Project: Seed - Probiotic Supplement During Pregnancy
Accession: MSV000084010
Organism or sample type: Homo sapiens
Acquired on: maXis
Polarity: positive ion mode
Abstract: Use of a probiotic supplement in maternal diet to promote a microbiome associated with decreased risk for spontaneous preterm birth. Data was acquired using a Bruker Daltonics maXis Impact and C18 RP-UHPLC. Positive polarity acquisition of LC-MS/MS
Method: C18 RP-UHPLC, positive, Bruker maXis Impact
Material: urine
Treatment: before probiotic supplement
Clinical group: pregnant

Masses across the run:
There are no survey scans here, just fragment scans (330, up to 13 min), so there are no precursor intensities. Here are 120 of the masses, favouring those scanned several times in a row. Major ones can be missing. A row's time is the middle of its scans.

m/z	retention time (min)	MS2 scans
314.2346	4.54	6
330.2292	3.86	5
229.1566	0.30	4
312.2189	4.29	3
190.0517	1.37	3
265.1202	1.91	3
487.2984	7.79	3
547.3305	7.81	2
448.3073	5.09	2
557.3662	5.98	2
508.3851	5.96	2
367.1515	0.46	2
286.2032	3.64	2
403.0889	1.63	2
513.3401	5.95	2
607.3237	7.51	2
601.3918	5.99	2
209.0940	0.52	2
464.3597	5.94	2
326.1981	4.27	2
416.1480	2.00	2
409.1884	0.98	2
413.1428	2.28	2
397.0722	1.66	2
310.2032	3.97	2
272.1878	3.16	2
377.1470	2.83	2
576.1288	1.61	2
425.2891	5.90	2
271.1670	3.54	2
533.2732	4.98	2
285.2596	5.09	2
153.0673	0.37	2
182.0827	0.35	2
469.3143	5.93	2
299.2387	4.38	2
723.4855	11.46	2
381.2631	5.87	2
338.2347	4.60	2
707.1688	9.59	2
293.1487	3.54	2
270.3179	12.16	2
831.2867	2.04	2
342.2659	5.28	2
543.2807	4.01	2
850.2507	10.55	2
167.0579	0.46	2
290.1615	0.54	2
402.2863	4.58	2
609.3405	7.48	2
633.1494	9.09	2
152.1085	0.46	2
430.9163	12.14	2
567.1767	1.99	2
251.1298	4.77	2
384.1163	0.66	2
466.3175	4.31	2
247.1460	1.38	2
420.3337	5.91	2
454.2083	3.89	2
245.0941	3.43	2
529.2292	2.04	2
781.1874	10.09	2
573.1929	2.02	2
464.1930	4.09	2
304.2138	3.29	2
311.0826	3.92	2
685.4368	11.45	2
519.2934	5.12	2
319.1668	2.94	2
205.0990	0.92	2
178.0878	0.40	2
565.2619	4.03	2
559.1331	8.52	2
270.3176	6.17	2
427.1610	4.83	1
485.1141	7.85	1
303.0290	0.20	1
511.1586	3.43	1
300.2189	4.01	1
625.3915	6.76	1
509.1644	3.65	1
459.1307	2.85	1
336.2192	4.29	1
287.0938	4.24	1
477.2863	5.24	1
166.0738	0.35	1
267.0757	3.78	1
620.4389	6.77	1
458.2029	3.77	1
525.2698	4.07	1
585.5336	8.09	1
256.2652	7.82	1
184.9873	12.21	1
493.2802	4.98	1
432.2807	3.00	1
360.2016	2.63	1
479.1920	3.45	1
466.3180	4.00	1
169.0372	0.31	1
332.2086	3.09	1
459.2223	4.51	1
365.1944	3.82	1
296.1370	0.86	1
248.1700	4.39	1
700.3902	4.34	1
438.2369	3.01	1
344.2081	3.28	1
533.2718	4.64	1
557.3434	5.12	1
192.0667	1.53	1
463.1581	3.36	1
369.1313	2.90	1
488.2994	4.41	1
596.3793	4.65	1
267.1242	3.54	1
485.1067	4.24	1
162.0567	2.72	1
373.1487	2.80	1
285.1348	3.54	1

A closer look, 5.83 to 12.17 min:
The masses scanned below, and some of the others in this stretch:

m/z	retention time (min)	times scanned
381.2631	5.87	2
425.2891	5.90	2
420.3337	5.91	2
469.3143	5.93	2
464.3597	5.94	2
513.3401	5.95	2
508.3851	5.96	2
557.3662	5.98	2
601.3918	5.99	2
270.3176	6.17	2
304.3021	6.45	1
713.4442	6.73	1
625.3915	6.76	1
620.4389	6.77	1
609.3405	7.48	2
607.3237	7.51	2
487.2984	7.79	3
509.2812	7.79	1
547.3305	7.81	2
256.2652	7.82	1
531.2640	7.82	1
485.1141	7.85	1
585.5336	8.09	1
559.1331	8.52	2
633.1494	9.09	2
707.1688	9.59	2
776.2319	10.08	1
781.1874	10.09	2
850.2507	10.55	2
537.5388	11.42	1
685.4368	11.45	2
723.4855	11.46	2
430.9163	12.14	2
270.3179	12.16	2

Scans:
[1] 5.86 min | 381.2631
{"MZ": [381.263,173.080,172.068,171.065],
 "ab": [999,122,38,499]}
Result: Best ion formula, uncertain: C20H38NaO5+.
Peak assignments: 381.263 precursor; 173.080 C6H14NaO4+

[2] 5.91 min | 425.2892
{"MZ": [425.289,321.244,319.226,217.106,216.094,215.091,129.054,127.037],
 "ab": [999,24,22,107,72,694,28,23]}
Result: C22H42NaO6+; most likely C22H42O6 as [M+Na]+. No structure assigned.
Peak assignments: 425.289 precursor; 217.106 C8H18NaO5+; 129.054 C4H10NaO3+

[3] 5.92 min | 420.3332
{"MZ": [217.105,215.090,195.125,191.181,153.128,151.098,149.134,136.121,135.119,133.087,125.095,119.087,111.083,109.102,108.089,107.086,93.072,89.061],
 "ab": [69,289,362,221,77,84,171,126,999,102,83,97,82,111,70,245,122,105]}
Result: Elutes with scan 2, and the two masses fit one molecule, C22H42O6, as [M+Na]+ there and [M+NH4]+ here. The ion is then C22H46NO6+.
Peak assignments: 195.125 C8H19O5+; 191.181 C14H23+; 153.128 C10H17O+; 151.098 C6H15O4+; 149.134 C11H17+; 135.119 C10H15+; 119.087 C9H11+; 111.083 C7H11O+; 109.102 C8H13+; 107.086 C8H11+; 93.072 C7H9+

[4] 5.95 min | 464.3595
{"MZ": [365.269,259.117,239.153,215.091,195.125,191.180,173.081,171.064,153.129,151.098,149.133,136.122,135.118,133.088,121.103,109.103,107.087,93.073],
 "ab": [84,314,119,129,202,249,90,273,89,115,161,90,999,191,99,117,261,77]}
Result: By mass alone: 121.103 C9H13+, 109.103 C8H13+. Formula: undetermined. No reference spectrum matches.

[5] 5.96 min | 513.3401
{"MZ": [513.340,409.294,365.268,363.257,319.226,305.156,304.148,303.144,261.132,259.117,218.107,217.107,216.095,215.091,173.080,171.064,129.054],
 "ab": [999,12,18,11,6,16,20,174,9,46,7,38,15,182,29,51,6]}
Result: C26H50NaO8+; most likely C26H50O8 as [M+Na]+. No structure assigned.
Peak assignments: 513.340 precursor; 365.268 C20H38NaO4+; 363.257 C20H36NaO4+; 305.156 C12H26NaO7+; 215.091 C8H16NaO5+; 173.080 C6H14NaO4+; 171.064 C6H12NaO4+

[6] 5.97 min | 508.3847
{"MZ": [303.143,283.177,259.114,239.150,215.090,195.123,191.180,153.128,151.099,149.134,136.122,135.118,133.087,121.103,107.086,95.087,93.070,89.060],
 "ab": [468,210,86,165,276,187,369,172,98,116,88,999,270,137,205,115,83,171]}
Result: Comes out with scan 5, and together they fit one molecule, C26H50O8, as [M+Na]+ there and [M+NH4]+ here. The ion is then C26H54NO8+.
Peak assignments: 283.177 C12H27O7+; 239.150 C10H23O6+; 195.123 C8H19O5+; 191.180 C14H23+; 153.128 C10H17O+; 151.099 C6H15O4+; 149.134 C11H17+; 135.118 C10H15+; 133.087 C6H13O3+; 121.103 C9H13+; 107.086 C8H11+; 95.087 C7H11+; 93.070 C7H9+; 89.060 C4H9O2+

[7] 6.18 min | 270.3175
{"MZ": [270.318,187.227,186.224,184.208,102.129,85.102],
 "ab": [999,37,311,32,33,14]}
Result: Composition C18H40N+; not identified further.
Peak assignments: 270.318 precursor; 186.224 C12H28N+; 184.208 C12H26N+; 102.129 C6H16N+; 85.102 C6H13+

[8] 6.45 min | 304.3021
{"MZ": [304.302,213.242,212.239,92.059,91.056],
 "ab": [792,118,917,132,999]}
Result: Benzododecinium, CCCCCCCCCCCC[N+](C)(C)Cc1ccccc1 or a close isomer (C21H38N, [M]+).
Peak assignments: 304.302 precursor; 212.239 C14H30N+; 91.056 C7H7+

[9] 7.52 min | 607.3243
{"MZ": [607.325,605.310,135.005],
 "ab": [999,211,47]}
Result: Best ion formula, uncertain: C34H48NaO8+. A better scan would help confirm this.

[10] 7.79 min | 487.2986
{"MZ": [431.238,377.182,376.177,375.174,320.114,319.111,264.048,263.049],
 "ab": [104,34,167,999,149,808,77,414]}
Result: Tentatively CC(C)(C)c1cc2c(c(C(C)(C)C)c1)OP(=O)(O)Oc1c(cc(C(C)(C)C)cc1C(C)(C)C)C2 (C29H43O4P, [M+H]+). A better scan would help confirm this.
Peak assignments: 431.238 C25H36O4P+; 375.174 C21H28O4P+; 319.111 C17H20O4P+
Possible structures for C29H43O4P [M+H]+ (probability): CC(C)(C)c1cc2c(c(C(C)(C)C)c1)OP(=O)(O)Oc1c(cc(C(C)(C)C)cc1C(C)(C)C)C2 0.53; none of these 0.47

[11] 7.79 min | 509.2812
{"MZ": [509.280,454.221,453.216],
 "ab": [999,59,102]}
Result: Appears at about the same time as scan 10, and together they fit one molecule, C29H43O4P, as [M+H]+ there and [M+Na]+ here. Tentatively CC(C)(C)c1cc2c(c(C(C)(C)C)c1)OP(=O)(O)Oc1c(cc(C(C)(C)C)cc1C(C)(C)C)C2 (C29H43O4P, [M+Na]+). This ion alone may not settle the call.
Peak assignments: 509.280 precursor; 453.216 C25H35NaO4P+

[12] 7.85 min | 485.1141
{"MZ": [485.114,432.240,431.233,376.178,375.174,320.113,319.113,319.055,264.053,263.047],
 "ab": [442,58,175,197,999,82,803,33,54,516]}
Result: Best ion formula, uncertain: C23H21F3N2NaO3S+. This ion alone may not settle the call.

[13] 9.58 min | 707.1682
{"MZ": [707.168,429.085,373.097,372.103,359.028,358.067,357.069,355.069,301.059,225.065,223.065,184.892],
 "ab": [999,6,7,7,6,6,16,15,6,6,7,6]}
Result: Reads as siloxane background ion. A better scan would help confirm this.

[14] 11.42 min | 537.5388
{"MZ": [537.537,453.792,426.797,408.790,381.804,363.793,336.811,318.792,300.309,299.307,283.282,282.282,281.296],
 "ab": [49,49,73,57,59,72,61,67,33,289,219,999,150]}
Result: [M+H]+ of C34H68N2O2; a weak lead is N-[2-(hexadecanoylamino)ethyl]hexadecanamide, CCCCCCCCCCCCCCCC(=O)NCCNC(=O)CCCCCCCCCCCCCCC or something close to it.
Peak assignments: 537.537 precursor; 299.307 C18H39N2O+; 282.282 C18H36NO+; 281.296 C18H37N2+

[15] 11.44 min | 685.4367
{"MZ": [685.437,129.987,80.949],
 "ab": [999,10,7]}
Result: Composition C42H63NaO4P+; not identified further. This ion alone may not settle the call.

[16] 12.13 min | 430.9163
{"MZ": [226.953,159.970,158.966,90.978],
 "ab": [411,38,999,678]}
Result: Reads as salt cluster ion.

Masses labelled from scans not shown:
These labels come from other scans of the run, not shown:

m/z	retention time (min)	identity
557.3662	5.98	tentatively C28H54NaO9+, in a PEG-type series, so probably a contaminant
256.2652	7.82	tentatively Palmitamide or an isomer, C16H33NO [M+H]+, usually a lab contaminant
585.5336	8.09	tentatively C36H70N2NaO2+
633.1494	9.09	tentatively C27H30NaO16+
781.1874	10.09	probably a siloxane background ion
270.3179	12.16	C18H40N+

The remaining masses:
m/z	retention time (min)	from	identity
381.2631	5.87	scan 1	tentatively C20H38NaO5+, in a PEG-type series, so probably a contaminant
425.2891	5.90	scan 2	probably C22H42O6 [M+Na]+, in a PEG-type series, so probably a contaminant
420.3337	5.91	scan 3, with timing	probably [M+NH4]+ of the molecule that gives 425.2891 (C22H42O6), in a PEG-type series, so probably a contaminant
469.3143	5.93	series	probably a PEG-type polymer or detergent, in a series 44.026 Da apart in neutral mass
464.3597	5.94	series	probably a PEG-type polymer or detergent, in a series 44.026 Da apart in neutral mass
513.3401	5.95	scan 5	probably C26H50O8 [M+Na]+, in a PEG-type series, so probably a contaminant
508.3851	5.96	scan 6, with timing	probably [M+NH4]+ of the molecule that gives 513.3401 (C26H50O8), in a PEG-type series, so probably a contaminant
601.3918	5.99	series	probably a PEG-type polymer or detergent, in a series 44.026 Da apart in neutral mass
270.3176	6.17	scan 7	C18H40N+
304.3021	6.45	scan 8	Benzododecinium or an isomer, C21H38N [M]+, usually a lab contaminant
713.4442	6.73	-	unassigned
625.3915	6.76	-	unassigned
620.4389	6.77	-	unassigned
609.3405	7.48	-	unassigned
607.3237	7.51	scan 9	tentatively C34H48NaO8+
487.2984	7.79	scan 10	tentatively CC(C)(C)c1cc2c(c(C(C)(C)C)c1)OP(=O)(O)Oc1c(cc(C(C)(C)C)cc1C(C)(C)C)C2, C29H43O4P [M+H]+, usually a lab contaminant
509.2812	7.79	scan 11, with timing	probably [M+Na]+ of the molecule that gives 487.2984 (C29H43O4P), usually a lab contaminant
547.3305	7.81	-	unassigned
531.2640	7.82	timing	probably [M+2Na-H]+ of the molecule that gives 487.2984 (C29H43O4P), usually a lab contaminant
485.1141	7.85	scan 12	tentatively C23H21F3N2NaO3S+
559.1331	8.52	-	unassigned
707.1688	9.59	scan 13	probably a siloxane background ion
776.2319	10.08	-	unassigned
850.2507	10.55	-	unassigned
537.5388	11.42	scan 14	tentatively N-[2-(hexadecanoylamino)ethyl]hexadecanamide or an isomer, C34H68N2O2 [M+H]+, usually a lab contaminant
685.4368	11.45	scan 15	probably C42H63NaO4P+
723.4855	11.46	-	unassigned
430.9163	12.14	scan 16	probably a salt cluster ion

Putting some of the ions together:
- At 5.90 min, 2 masses probably come from one molecule, C22H42O6, in a PEG-type series, so probably a contaminant: 425.2891 [M+Na]+ and 420.3337 [M+NH4]+.
- At 5.95 min, 2 masses probably come from one molecule, C26H50O8, in a PEG-type series, so probably a contaminant: 513.3401 [M+Na]+ and 508.3851 [M+NH4]+.
- At 7.79 min, 3 masses probably come from one molecule, tentatively CC(C)(C)c1cc2c(c(C(C)(C)C)c1)OP(=O)(O)Oc1c(cc(C(C)(C)C)cc1C(C)(C)C)C2 (C29H43O4P), usually a lab contaminant: 487.2984 [M+H]+, 509.2812 [M+Na]+ and 531.2640 [M+2Na-H]+.